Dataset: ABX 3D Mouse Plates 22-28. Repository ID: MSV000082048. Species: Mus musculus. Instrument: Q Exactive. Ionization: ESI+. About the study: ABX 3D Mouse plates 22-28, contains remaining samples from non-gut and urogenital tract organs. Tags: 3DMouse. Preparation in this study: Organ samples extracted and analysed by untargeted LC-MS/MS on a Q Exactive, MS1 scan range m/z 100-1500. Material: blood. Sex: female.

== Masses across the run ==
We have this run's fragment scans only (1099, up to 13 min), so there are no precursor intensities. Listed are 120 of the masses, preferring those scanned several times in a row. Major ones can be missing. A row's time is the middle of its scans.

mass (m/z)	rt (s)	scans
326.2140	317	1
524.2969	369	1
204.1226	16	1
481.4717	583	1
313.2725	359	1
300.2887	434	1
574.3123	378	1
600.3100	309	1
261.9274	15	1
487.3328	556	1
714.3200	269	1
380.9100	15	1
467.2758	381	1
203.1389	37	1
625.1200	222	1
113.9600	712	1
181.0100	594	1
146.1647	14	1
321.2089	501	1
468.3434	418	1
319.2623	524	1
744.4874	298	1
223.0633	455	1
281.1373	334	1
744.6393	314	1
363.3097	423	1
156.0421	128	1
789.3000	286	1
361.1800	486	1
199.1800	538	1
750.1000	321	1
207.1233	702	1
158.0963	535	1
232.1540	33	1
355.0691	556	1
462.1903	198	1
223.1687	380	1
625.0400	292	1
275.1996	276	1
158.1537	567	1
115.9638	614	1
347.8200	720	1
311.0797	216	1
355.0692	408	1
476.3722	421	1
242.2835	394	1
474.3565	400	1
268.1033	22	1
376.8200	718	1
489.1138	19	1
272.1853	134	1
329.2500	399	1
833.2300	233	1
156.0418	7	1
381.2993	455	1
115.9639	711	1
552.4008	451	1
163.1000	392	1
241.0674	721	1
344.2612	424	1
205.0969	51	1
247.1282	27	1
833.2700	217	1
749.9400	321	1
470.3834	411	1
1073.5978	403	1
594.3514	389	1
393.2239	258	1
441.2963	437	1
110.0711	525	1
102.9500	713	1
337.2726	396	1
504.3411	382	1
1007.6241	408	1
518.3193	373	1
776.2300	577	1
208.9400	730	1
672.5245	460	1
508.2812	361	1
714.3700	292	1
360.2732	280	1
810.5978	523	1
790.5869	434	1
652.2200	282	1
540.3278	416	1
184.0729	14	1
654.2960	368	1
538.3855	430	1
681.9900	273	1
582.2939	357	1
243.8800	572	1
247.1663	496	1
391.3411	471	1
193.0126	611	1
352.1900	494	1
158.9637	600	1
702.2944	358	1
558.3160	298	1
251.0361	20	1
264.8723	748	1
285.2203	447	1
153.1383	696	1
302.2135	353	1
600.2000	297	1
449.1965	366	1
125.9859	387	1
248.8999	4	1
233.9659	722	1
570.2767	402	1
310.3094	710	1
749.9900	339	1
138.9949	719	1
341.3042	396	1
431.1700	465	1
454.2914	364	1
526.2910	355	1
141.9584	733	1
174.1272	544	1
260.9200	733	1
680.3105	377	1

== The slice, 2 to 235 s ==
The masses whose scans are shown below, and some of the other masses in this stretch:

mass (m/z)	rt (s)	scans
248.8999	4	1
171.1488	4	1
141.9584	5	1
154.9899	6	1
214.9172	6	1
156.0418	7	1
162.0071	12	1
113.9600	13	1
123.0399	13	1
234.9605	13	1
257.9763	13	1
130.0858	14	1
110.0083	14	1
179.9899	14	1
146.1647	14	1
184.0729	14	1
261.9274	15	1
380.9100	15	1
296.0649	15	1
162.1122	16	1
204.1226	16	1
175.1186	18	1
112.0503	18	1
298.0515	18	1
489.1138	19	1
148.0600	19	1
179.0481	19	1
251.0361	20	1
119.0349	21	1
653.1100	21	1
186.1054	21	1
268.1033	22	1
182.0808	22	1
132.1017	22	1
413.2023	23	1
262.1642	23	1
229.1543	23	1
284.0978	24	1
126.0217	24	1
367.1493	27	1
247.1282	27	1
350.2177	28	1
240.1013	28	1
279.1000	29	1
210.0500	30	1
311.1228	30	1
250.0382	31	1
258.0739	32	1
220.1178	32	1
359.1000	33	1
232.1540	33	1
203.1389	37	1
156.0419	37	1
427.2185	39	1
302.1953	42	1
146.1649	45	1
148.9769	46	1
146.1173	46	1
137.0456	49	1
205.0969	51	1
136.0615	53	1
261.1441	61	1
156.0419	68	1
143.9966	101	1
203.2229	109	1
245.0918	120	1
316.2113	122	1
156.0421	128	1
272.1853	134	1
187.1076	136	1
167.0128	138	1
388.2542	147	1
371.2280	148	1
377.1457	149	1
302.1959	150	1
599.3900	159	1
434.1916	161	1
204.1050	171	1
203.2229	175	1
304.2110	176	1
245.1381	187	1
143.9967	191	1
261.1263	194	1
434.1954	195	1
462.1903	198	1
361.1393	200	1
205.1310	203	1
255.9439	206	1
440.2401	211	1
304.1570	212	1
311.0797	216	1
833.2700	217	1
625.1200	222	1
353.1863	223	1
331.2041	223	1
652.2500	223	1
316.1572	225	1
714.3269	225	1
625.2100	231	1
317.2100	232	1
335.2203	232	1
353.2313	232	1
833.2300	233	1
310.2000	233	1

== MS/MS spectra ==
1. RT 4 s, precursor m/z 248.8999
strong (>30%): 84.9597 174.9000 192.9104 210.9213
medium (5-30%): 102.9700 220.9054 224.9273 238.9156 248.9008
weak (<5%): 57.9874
Likely inorganic or metal-containing ion.

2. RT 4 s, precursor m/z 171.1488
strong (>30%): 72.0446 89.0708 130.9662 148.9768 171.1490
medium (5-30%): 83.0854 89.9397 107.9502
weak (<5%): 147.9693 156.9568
Tentatively 3-Cyclohexyl-1,1-dimethylurea, CN(C)C(=O)NC1CCCCC1 (C9H18N2O, [M+H]+).
Structure candidates for C9H18N2O [M+H]+, most likely first: 3-Cyclohexyl-1,1-dimethylurea, CN(C)C(=O)NC1CCCCC1, p=0.59 | not listed, p=0.41
Fragment ions: 171.1490 = C9H19N2O+ (precursor) | 89.0708 = C3H9N2O+ loss of C6H10 | 83.0854 = C6H11+ loss of C3H8N2O | 72.0446 = C3H6NO+ loss of C6H13N

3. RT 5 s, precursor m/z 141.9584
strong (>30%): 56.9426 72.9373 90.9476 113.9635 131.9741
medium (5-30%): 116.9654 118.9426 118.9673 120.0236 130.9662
Likely inorganic or metal-containing ion.

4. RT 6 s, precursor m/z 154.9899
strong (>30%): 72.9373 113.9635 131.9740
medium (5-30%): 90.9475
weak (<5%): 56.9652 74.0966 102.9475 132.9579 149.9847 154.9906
Likely inorganic or metal-containing ion.

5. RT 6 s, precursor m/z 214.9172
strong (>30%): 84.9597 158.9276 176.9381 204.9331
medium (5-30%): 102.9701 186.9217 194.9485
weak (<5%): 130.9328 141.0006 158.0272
Likely inorganic or metal-containing ion.

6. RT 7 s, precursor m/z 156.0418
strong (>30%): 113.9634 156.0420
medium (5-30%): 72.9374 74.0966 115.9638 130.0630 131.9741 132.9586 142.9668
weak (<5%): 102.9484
Likely inorganic or metal-containing ion. A better scan would help confirm this.

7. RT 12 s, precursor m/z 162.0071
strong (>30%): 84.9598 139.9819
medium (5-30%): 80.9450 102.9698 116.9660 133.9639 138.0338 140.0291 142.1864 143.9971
Likely inorganic or metal-containing ion.

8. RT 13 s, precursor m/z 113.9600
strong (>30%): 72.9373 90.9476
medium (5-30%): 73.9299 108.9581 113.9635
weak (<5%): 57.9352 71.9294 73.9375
Likely inorganic or metal-containing ion.

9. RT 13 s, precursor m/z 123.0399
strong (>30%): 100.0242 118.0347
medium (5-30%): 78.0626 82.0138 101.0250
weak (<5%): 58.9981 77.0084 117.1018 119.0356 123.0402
Reads as magnesium adduct ion (MgC4H7N2O+).

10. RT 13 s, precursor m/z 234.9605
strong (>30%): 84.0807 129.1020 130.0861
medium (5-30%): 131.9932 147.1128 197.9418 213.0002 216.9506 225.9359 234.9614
Likely inorganic or metal-containing ion. A better scan would help confirm this.

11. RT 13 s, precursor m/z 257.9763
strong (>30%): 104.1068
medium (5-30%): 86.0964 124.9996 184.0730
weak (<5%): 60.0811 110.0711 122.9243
Likely inorganic or metal-containing ion. A better scan would help confirm this.

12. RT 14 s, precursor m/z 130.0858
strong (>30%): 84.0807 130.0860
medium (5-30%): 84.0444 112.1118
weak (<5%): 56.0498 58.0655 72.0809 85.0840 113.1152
Tentatively Pipecolic acid, O=C(O)C1CCCCN1 (C6H11NO2, [M+H]+).
Structure candidates for C6H11NO2 [M+H]+, most likely first: Pipecolic acid, O=C(O)C1CCCCN1, p=0.68 | not listed, p=0.32
Fragment ions: 130.0860 = C6H12NO2+ (precursor) | 84.0807 = C5H10N+ loss of CH2O2 | 84.0444 = C4H6NO+ loss of C2H6O

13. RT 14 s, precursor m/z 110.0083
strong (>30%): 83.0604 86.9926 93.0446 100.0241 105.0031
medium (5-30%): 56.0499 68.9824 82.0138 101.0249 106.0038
Reads as magnesium adduct ion (MgC3H4NO2+).

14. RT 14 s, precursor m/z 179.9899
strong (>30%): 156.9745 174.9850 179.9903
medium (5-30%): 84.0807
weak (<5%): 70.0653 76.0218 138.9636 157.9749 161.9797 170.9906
Likely inorganic or metal-containing ion.

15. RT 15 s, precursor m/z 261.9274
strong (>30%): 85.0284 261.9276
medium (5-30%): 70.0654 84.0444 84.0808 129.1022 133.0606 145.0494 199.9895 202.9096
Likely inorganic or metal-containing ion. A better scan would help confirm this.

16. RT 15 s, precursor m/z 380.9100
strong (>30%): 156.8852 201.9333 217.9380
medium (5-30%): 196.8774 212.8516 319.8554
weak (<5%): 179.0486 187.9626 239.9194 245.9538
Likely inorganic or metal-containing ion.

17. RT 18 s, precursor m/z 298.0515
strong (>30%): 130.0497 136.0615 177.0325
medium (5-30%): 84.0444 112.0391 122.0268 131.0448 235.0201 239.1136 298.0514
[M+H]+ of C8H15N3O5S2: Cystinylglycine, NC(CSSCC(N)C(=O)NCC(=O)O)C(=O)O, or an isomer much like it.
Fragment ions: 298.0514 = C8H16N3O5S2+ (precursor) | 235.0201 = C7H11N2O3S2+ loss of CH5NO2 | 177.0325 = C5H9N2O3S+ | 131.0448 = C4H7N2O3+ | 130.0497 = C5H8NO3+ | 122.0268 = C3H8NO2S+ | 112.0391 = C5H6NO2+ | 84.0444 = C4H6NO+

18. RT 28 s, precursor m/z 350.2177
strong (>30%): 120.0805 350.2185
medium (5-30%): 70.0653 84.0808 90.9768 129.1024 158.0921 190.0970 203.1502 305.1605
Likely formula C17H27N5O3 ([M+H]+, ion C17H28N5O3+).
Structure candidates for C17H27N5O3 [M+H]+, most likely first: CN(C)C(=N)NCCCC(NC(=O)C(N)Cc1ccccc1)C(=O)O (in silico), p=0.19 | CN(C)C(=N)NCCCC(N)C(=O)NC(Cc1ccccc1)C(=O)O (in silico), p=0.03 | not listed, p=0.78
Fragment ions: 350.2185 = C17H28N5O3+ (precursor) | 305.1605 = C15H21N4O3+ loss of C2H7N | 203.1502 = C8H19N4O2+ | 190.0970 = C10H12N3O+ | 158.0921 = C6H12N3O2+ | 129.1024 = C6H13N2O+ | 120.0805 = C8H10N+ | 84.0808 = C5H10N+ | 70.0653 = C4H8N+

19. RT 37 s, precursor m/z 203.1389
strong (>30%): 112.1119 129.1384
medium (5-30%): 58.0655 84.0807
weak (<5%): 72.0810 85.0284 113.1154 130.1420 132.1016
Ion formula C9H19N2O3+; adduct and structure open.
Fragment ions: 129.1384 = C7H17N2+ loss of C2H2O3 | 112.1119 = C7H14N+ loss of C2H5NO3 | 84.0807 = C5H10N+ | 72.0810 = C4H10N+ | 58.0655 = C3H8N+

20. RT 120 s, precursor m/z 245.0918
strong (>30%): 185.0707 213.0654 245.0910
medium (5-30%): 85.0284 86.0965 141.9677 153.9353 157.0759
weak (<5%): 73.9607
Likely formula C13H12N2O3 ([M+H]+, ion C13H13N2O3+).
Fragment ions: 245.0910 = C13H13N2O3+ (precursor) | 213.0654 = C12H9N2O2+ loss of CH4O | 185.0707 = C11H9N2O+ loss of C2H4O2 | 157.0759 = C10H9N2+ loss of C3H4O3 | 85.0284 = C4H5O2+

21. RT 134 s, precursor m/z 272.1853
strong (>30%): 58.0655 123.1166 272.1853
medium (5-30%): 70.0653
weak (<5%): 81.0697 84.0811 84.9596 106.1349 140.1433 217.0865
Likely formula C14H25NO4 ([M+H]+, ion C14H26NO4+). Likely class: Fatty Acyls.
Structure candidates for C14H25NO4 [M+H]+, most likely first: COC(=O)CCC(=O)OC1CC(C)(C)NC(C)(C)C1, p=0.25 | CC1(C)CC(OC(=O)CCCC(=O)O)CC(C)(C)N1, p=0.23 | CC(CC(=O)OC1CC(C)(C)NC(C)(C)C1)C(=O)O, p=0.04 | not listed, p=0.48
Fragment ions: 272.1853 = C14H26NO4+ (precursor) | 140.1433 = C9H18N+ | 123.1166 = C9H15+ | 84.0811 = C5H10N+ | 81.0697 = C6H9+ | 70.0653 = C4H8N+ | 58.0655 = C3H8N+

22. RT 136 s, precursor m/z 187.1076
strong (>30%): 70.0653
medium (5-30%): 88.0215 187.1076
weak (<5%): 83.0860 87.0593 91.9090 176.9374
Likely formula C8H14N2O3 ([M+H]+, ion C8H15N2O3+).
Structure candidates for C8H14N2O3 [M+H]+, most likely first: H-pro-ala-oh, CC(NC(=O)C1CCCN1)C(=O)O, p=0.41 | not listed, p=0.59
Fragment ions: 187.1076 = C8H15N2O3+ (precursor) | 70.0653 = C4H8N+

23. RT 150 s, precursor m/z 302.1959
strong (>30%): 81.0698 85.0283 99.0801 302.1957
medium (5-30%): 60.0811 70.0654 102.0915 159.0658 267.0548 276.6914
acylcarnitine; CAR 8:1;O; C15H27NO5; [M+H]+.
Fragment ions: 302.1957 = C15H28NO5+ (precursor) | 159.0658 = C7H11O4+ | 102.0915 = C5H12NO+ | 99.0801 = C6H11O+ | 85.0283 = C4H5O2+ | 81.0698 = C6H9+ | 70.0654 = C4H8N+ | 60.0811 = C3H10N+

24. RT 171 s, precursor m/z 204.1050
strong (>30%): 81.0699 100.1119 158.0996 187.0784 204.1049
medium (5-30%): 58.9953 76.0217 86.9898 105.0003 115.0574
Ion formula C9H18NO2S+; adduct and structure open.
Fragment ions: 204.1049 = C9H18NO2S+ (precursor) | 187.0784 = C9H15O2S+ loss of NH3 | 158.0996 = C8H16NS+ loss of CH2O2 | 115.0574 = C6H11S+ loss of C3H7NO2 | 105.0003 = C3H5O2S+ loss of C6H13N | 100.1119 = C6H14N+ | 86.9898 = C3H3OS+ | 81.0699 = C6H9+ | 76.0217 = C2H6NS+ | 58.9953 = C2H3S+

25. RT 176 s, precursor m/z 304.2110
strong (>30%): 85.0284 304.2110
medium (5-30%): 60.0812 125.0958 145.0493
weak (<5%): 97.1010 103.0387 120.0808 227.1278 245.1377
Fragments are those of a acylcarnitine. Mass fits CAR 8:0;O, C15H29NO5, as [M+H]+.
Fragment ions: 304.2110 = C15H30NO5+ (precursor) | 145.0493 = C6H9O4+ | 125.0958 = C8H13O+ | 85.0284 = C4H5O2+ | 60.0812 = C3H10N+

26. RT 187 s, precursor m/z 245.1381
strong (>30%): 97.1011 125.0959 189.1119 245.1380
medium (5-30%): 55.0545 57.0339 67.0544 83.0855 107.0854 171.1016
Level 3: related to the [M+H]+ ion of Diethyl 2-methyl-3-oxosuccinate, CCOC(=O)C(=O)C(C)C(=O)OCC, with +C3H6 (+42.0470 Da). Ion C12H21O5+, neutral C12H20O5. The link is tentative.
Fragment ions: 245.1380 = C12H21O5+ (precursor) | 189.1119 = C9H17O4+ loss of C3H4O | 171.1016 = C9H15O3+ loss of C3H6O2 | 125.0959 = C8H13O+ | 107.0854 = C8H11+ | 97.1011 = C7H13+ | 83.0855 = C6H11+ | 67.0544 = C5H7+ | 57.0339 = C3H5O+ | 55.0545 = C4H7+

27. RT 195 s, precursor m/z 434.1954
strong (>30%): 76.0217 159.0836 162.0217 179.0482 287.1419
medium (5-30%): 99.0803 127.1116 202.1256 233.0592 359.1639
Likely formula C18H31N3O7S ([M+H]+, ion C18H32N3O7S+).
Structure candidates for C18H31N3O7S [M+H]+, most likely first: CCCCCC(=O)CCSCC(NC(=O)CCC(N)C(=O)O)C(=O)NCC(=O)O (in silico), p=0.21 | not listed, p=0.79
Fragment ions: 359.1639 = C16H27N2O5S+ loss of C2H5NO2 | 287.1419 = C13H23N2O3S+ | 202.1256 = C10H20NOS+ | 162.0217 = C5H8NO3S+ | 159.0836 = C8H15OS+ | 127.1116 = C8H15O+ | 99.0803 = C6H11O+ | 76.0217 = C2H6NS+

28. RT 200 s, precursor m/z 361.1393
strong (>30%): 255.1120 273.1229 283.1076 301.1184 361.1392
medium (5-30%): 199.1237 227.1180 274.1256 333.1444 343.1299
Likely formula C18H20N2O6 ([M+H]+, ion C18H21N2O6+).
Structure candidates for C18H20N2O6 [M+H]+, most likely first: CC1=C(CCC(=O)O)C(=Cc2[nH]c(C=O)c(C)c2CCC(=O)O)NC1=O (in silico), p=0.09 | Cc1c(-c2[nH]c(C=O)c(CCC(=O)O)c2C)[nH]c(C=O)c1CCC(=O)O (in silico), p=0.03 | Cc1c(C=O)[nH]c(-c2[nH]c(C=O)c(C)c2CCC(=O)O)c1CCC(=O)O (in silico), p=0.03 | not listed, p=0.85
Fragment ions: 361.1392 = C18H21N2O6+ (precursor) | 333.1444 = C17H21N2O5+ loss of CO | 301.1184 = C16H17N2O4+ loss of C2H4O2 | 283.1076 = C16H15N2O3+ loss of C2H6O3 | 273.1229 = C15H17N2O3+ loss of C3H4O3 | 255.1120 = C15H15N2O2+ | 227.1180 = C14H15N2O+

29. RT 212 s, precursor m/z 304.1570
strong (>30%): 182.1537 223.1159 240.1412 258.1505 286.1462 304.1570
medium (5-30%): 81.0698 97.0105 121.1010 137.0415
Likely formula C14H25NO4S ([M+H]+, ion C14H26NO4S+).
Structure candidates for C14H25NO4S [M+H]+, most likely first: O=C(O)CCCCCCCCCC1NC(C(=O)O)CS1 (in silico), p=0.15 | not listed, p=0.85
Fragment ions: 304.1570 = C14H26NO4S+ (precursor) | 286.1462 = C14H24NO3S+ loss of H2O | 240.1412 = C13H22NOS+ loss of CH2O2 + H2O | 182.1537 = C11H20NO+ | 137.0415 = C8H9S+ | 121.1010 = C9H13+ | 97.0105 = C5H5S+ | 81.0698 = C6H9+

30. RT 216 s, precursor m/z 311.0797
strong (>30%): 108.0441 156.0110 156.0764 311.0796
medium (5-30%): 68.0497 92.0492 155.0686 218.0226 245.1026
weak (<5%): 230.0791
Putatively Sulfadimethoxine (C12H14N4O4S, [M+H]+): N(c1cc(OC)nc(OC)n1)S(=O)(=O)c1ccc(N)cc1 The spectrum does not separate it from Sulfadoxine (COc1ncnc(NS(=O)(=O)c2ccc(N)cc2)c1OC).
Fragment ions: 311.0796 = C12H15N4O4S+ (precursor) | 245.1026 = C12H13N4O2+ loss of H2O2S | 218.0226 = C6H8N3O4S+ loss of C6H7N | 156.0764 = C6H10N3O2+ | 156.0110 = C6H6NO2S+ | 108.0441 = C6H6NO+ | 92.0492 = C6H6N+

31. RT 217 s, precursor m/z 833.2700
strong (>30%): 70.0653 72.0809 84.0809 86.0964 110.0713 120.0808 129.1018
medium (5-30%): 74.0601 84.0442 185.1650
Fragments with one fitting formula: 129.1018 C6H13N2O+, 120.0808 C8H10N+, 110.0713 C5H8N3+, 86.0964 C5H12N+, 84.0809 C5H10N+, 84.0442 C4H6NO+, 74.0601 C3H8NO+, 72.0809 C4H10N+, 70.0653 C4H8N+. Commonly read as 120.0808 (phenylalanine immonium), 110.0713 (histidine immonium), 86.0964 (leucine or isoleucine immonium), though other structures fit.

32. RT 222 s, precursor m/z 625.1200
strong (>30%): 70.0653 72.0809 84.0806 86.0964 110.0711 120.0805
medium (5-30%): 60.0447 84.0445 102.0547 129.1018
Fragments with one fitting formula: 120.0805 C8H10N+, 110.0711 C5H8N3+, 102.0547 C4H8NO2+, 86.0964 C5H12N+, 84.0806 C5H10N+, 84.0445 C4H6NO+, 72.0809 C4H10N+, 70.0653 C4H8N+, 60.0447 C2H6NO+. Commonly read as 120.0805 (phenylalanine immonium), 110.0711 (histidine immonium), 86.0964 (leucine or isoleucine immonium), though other structures fit.

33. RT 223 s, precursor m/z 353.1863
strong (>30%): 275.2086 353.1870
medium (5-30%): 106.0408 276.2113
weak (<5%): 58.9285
Ion formula C16H30N2NaO3S+; adduct and structure open. This ion alone may not settle the call.
Fragment ions: 353.1870 = C16H30N2NaO3S+ (precursor) | 275.2086 = C15H28N2NaO+ loss of CH2O2S

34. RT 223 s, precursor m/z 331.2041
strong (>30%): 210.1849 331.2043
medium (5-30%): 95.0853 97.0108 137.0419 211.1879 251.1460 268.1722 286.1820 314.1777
Ion formula C16H31N2O3S+; adduct and structure open.
Fragment ions: 331.2043 = C16H31N2O3S+ (precursor) | 314.1777 = C16H28NO3S+ loss of NH3 | 286.1820 = C15H28NO2S+ loss of CH3NO | 268.1722 = C15H26NOS+ loss of CH5NO2 | 251.1460 = C15H23OS+ | 210.1849 = C13H24NO+ | 137.0419 = C8H9S+ | 97.0108 = C5H5S+ | 95.0853 = C7H11+

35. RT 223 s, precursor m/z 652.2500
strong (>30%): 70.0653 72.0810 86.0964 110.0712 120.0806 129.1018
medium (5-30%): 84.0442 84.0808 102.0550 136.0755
Fragments with one fitting formula: 136.0755 C8H10NO+, 120.0806 C8H10N+, 110.0712 C5H8N3+, 102.0550 C4H8NO2+, 86.0964 C5H12N+, 84.0808 C5H10N+, 84.0442 C4H6NO+, 72.0810 C4H10N+, 70.0653 C4H8N+. Commonly read as 120.0806 (phenylalanine immonium), 110.0712 (histidine immonium), 86.0964 (leucine or isoleucine immonium), though other structures fit.

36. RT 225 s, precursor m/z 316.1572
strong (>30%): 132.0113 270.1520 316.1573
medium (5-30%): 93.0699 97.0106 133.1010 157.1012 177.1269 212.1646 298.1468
Likely formula C15H25NO4S ([M+H]+, ion C15H26NO4S+). Likely class: Carboxylic acids and derivatives.
Structure candidates for C15H25NO4S [M+H]+, most likely first: O=C(O)CCCCCCC=CCCC1NC(C(=O)O)CS1 (in silico), p=0.11 | not listed, p=0.89
Fragment ions: 316.1573 = C15H26NO4S+ (precursor) | 298.1468 = C15H24NO3S+ loss of H2O | 270.1520 = C14H24NO2S+ loss of CH2O2 | 212.1646 = C12H22NO2+ | 177.1269 = C12H17O+ | 157.1012 = C12H13+ | 133.1010 = C10H13+ | 132.0113 = C4H6NO2S+ | 97.0106 = C5H5S+ | 93.0699 = C7H9+

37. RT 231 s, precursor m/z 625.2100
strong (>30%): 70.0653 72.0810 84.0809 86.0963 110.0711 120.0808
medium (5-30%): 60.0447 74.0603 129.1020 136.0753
Formula candidates: C23H38N4O14P+, score 0.13. Fragments with one fitting formula: 136.0753 C8H10NO+, 129.1020 C6H13N2O+, 120.0808 C8H10N+, 110.0711 C5H8N3+, 86.0963 C5H12N+, 84.0809 C5H10N+, 74.0603 C3H8NO+, 72.0810 C4H10N+, 70.0653 C4H8N+, 60.0447 C2H6NO+. Commonly read as 120.0808 (phenylalanine immonium), 110.0711 (histidine immonium), 86.0963 (leucine or isoleucine immonium), though other structures fit.

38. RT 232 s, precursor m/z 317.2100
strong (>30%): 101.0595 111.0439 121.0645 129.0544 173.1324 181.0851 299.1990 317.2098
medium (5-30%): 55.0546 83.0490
Ion formula C20H29O3+; adduct and structure open.
Fragment ions: 317.2098 = C20H29O3+ (precursor) | 299.1990 = C20H27O2+ loss of H2O | 181.0851 = C10H13O3+ | 173.1324 = C13H17+ | 129.0544 = C6H9O3+ | 121.0645 = C8H9O+ | 111.0439 = C6H7O2+ | 101.0595 = C5H9O2+ | 83.0490 = C5H7O+ | 55.0546 = C4H7+

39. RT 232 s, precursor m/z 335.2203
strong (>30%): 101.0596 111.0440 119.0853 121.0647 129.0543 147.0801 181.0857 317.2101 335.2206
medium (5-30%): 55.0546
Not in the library, but it fragments like a known compound (CCC=CCC(O)C=CC1C(O)CC2OC(=CCCCC(=O)O)CC21) offset by -15.9949 = -O. Ion C20H31O4+, neutral C20H30O4. The scaffold is a hypothesis.
Fragment ions: 335.2206 = C20H31O4+ (precursor) | 317.2101 = C20H29O3+ loss of H2O | 181.0857 = C10H13O3+ | 147.0801 = C10H11O+ | 129.0543 = C6H9O3+ | 121.0647 = C8H9O+ | 119.0853 = C9H11+ | 111.0440 = C6H7O2+ | 101.0596 = C5H9O2+ | 55.0546 = C4H7+

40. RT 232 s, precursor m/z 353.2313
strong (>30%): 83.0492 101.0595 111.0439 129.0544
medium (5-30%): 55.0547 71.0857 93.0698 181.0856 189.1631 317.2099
Ion formula C20H33O5+; adduct and structure open.
Fragment ions: 317.2099 = C20H29O3+ loss of 2 H2O | 189.1631 = C14H21+ | 181.0856 = C10H13O3+ | 129.0544 = C6H9O3+ | 111.0439 = C6H7O2+ | 101.0595 = C5H9O2+ | 93.0698 = C7H9+ | 83.0492 = C5H7O+ | 71.0857 = C5H11+ | 55.0547 = C4H7+

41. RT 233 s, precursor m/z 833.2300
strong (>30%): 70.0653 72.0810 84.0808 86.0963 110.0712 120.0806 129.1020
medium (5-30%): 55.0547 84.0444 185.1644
Fragments with one fitting formula: 129.1020 C6H13N2O+, 120.0806 C8H10N+, 110.0712 C5H8N3+, 86.0963 C5H12N+, 84.0808 C5H10N+, 84.0444 C4H6NO+, 72.0810 C4H10N+, 70.0653 C4H8N+, 55.0547 C4H7+. Commonly read as 120.0806 (phenylalanine immonium), 110.0712 (histidine immonium), 86.0963 (leucine or isoleucine immonium), though other structures fit.

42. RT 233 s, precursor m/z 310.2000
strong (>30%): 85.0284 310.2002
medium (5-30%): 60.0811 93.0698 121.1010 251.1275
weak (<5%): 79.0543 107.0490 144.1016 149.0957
[M+H]+ of CAR 10:3, C17H27NO4 (rule-based lipid annotation).
Fragment ions: 310.2002 = C17H28NO4+ (precursor) | 251.1275 = C14H19O4+ loss of C3H9N | 149.0957 = C10H13O+ | 121.1010 = C9H13+ | 93.0698 = C7H9+ | 85.0284 = C4H5O2+ | 60.0811 = C3H10N+

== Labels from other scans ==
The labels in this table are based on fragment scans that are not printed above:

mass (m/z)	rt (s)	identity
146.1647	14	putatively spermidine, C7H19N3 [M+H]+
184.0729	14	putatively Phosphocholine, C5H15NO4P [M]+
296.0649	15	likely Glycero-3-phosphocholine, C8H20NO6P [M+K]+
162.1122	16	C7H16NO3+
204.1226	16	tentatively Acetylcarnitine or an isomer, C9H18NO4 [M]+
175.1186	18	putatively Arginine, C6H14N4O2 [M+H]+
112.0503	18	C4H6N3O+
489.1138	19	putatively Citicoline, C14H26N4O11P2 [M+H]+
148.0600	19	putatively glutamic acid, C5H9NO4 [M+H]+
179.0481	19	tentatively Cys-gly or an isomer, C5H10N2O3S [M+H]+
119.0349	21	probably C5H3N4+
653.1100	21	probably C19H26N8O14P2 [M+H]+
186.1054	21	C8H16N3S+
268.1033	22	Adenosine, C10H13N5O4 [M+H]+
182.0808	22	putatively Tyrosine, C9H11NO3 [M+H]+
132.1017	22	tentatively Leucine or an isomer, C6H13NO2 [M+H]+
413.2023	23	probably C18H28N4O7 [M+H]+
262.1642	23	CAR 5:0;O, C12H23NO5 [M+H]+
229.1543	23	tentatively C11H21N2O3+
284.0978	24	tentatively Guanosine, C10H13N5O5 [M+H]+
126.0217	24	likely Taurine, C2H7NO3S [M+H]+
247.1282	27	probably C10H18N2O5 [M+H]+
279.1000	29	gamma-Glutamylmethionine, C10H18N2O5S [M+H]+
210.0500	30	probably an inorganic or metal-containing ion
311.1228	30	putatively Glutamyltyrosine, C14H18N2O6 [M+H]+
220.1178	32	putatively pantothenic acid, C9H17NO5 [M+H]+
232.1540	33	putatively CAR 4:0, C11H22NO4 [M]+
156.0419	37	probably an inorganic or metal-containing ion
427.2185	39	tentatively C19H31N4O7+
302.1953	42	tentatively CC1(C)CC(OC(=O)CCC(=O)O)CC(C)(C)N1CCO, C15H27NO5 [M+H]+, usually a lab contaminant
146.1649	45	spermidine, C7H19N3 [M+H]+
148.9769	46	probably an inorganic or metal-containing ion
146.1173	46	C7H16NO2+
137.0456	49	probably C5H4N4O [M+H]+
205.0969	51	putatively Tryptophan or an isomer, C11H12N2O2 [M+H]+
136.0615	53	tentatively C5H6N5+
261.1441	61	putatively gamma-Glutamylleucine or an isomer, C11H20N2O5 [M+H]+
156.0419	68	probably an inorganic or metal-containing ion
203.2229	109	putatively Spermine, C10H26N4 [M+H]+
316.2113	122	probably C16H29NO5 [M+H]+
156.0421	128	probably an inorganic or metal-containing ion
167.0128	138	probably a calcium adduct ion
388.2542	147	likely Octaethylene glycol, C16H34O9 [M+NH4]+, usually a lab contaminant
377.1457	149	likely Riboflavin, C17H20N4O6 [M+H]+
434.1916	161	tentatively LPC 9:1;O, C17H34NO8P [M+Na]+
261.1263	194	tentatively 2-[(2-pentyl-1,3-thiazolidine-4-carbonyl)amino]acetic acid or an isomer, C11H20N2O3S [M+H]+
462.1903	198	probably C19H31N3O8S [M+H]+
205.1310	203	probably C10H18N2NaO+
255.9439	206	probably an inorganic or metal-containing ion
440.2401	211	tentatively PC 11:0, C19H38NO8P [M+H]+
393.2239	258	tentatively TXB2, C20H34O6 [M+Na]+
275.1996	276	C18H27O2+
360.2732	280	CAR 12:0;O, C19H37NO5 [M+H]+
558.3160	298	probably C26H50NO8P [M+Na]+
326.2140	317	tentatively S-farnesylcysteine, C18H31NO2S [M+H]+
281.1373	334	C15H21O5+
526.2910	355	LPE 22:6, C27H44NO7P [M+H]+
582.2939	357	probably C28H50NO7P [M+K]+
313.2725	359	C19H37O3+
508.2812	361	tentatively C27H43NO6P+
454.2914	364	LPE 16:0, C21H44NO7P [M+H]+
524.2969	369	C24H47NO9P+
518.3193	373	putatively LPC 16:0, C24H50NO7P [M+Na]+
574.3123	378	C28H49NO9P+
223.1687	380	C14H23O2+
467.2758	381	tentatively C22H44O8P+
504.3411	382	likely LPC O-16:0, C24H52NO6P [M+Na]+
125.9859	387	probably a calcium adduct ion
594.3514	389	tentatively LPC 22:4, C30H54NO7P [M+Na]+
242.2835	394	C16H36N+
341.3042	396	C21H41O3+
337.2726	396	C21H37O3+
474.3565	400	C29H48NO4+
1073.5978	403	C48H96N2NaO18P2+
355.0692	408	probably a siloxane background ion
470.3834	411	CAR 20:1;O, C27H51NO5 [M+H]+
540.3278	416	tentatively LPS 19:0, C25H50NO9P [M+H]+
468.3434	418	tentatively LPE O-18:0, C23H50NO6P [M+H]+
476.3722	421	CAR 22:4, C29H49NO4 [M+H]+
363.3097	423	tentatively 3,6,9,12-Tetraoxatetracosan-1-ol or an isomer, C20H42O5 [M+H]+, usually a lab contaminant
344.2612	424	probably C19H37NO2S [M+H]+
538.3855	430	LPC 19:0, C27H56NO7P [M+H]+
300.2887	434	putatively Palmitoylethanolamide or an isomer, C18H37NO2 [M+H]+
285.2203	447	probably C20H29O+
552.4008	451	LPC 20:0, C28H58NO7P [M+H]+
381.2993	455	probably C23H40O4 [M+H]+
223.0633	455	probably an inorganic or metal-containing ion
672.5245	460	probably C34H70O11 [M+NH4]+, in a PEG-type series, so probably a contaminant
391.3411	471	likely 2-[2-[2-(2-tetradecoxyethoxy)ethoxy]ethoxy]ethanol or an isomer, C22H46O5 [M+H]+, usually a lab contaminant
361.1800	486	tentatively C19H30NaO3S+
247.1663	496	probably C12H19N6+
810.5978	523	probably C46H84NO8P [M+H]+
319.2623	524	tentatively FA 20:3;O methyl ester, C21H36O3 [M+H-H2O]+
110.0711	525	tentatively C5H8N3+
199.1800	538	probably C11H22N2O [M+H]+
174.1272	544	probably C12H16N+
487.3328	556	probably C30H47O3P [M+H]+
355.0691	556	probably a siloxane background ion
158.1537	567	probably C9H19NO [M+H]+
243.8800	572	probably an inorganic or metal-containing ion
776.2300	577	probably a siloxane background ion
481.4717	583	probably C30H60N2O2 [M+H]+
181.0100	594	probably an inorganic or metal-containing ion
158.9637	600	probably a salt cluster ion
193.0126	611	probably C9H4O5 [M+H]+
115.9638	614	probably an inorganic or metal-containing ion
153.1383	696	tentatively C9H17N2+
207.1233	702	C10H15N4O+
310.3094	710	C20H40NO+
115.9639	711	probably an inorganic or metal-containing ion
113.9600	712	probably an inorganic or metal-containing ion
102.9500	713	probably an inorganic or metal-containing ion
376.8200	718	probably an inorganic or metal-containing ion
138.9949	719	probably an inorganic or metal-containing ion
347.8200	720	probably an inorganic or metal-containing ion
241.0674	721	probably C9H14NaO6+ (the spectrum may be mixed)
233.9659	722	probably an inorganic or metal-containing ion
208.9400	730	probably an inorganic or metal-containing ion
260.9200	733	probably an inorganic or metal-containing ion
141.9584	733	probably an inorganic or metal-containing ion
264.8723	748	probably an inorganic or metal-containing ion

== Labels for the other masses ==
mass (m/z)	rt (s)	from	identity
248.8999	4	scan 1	probably an inorganic or metal-containing ion
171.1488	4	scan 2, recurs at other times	tentatively 3-Cyclohexyl-1,1-dimethylurea, C9H18N2O [M+H]+ (perhaps background, or a peak's tail)
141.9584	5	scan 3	probably an inorganic or metal-containing ion
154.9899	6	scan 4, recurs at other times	probably an inorganic or metal-containing ion (perhaps background, or a peak's tail)
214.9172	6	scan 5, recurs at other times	probably an inorganic or metal-containing ion (perhaps background, or a peak's tail)
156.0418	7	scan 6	probably an inorganic or metal-containing ion
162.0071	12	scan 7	probably an inorganic or metal-containing ion
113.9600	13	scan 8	probably an inorganic or metal-containing ion
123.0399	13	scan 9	probably a magnesium adduct ion
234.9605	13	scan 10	probably an inorganic or metal-containing ion
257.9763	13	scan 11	probably an inorganic or metal-containing ion
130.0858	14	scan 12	tentatively Pipecolic acid, C6H11NO2 [M+H]+
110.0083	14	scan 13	probably a magnesium adduct ion
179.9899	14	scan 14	probably an inorganic or metal-containing ion
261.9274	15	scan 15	probably an inorganic or metal-containing ion
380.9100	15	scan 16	probably an inorganic or metal-containing ion
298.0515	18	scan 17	Cystinylglycine or an isomer, C8H15N3O5S2 [M+H]+
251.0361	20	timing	probably [2M+H]+ of the molecule that gives 126.0217 (likely Taurine)
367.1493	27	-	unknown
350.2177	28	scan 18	probably C17H27N5O3 [M+H]+
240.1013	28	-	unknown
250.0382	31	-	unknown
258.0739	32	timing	probably [M+K]+ of the molecule that gives 220.1178 (putatively pantothenic acid)
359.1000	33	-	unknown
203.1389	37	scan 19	C9H19N2O3+
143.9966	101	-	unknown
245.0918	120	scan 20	probably C13H12N2O3 [M+H]+
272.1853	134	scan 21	probably C14H25NO4 [M+H]+
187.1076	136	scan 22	probably C8H14N2O3 [M+H]+
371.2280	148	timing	probably [M+H]+ of the molecule that gives 388.2542 (likely Octaethylene glycol), usually a lab contaminant
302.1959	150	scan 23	CAR 8:1;O, C15H27NO5 [M+H]+
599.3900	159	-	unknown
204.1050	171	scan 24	C9H18NO2S+
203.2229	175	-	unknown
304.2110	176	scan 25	CAR 8:0;O, C15H29NO5 [M+H]+
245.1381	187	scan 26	probably C12H20O5 [M+H]+
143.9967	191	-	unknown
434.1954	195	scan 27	probably C18H31N3O7S [M+H]+
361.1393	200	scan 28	probably C18H20N2O6 [M+H]+
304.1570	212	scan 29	probably C14H25NO4S [M+H]+
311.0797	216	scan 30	putatively Sulfadimethoxine or an isomer, C12H14N4O4S [M+H]+, often an added standard
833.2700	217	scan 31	unknown
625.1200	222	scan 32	unknown
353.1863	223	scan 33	probably C16H30N2NaO3S+
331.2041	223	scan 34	C16H31N2O3S+
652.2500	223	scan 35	unknown
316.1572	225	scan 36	probably C15H25NO4S [M+H]+
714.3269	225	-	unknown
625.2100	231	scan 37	unknown
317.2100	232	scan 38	C20H29O3+
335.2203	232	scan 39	C20H31O4+
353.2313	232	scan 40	C20H33O5+
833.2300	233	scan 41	unknown
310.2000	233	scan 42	CAR 10:3, C17H27NO4 [M+H]+
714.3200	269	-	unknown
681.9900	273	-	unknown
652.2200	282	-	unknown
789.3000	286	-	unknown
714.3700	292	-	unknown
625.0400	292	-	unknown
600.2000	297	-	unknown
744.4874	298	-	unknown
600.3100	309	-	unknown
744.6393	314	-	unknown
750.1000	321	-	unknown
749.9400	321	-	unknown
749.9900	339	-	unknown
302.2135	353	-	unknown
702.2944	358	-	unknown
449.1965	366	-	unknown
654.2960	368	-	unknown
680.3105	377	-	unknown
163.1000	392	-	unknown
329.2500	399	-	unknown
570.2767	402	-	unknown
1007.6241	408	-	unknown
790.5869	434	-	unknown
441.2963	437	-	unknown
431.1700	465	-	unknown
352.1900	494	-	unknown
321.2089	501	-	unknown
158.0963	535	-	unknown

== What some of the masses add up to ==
- At 24 s, 2 masses probably come from one molecule, likely Taurine (C2H7NO3S): 126.0217 [M+H]+ and 251.0361 [2M+H]+.
- At 32 s, 2 masses probably come from one molecule, putatively pantothenic acid (C9H17NO5): 220.1178 [M+H]+ and 258.0739 [M+K]+.
- At 147 s, 2 masses probably come from one molecule, likely Octaethylene glycol (C16H34O9), usually a lab contaminant: 388.2542 [M+NH4]+ and 371.2280 [M+H]+.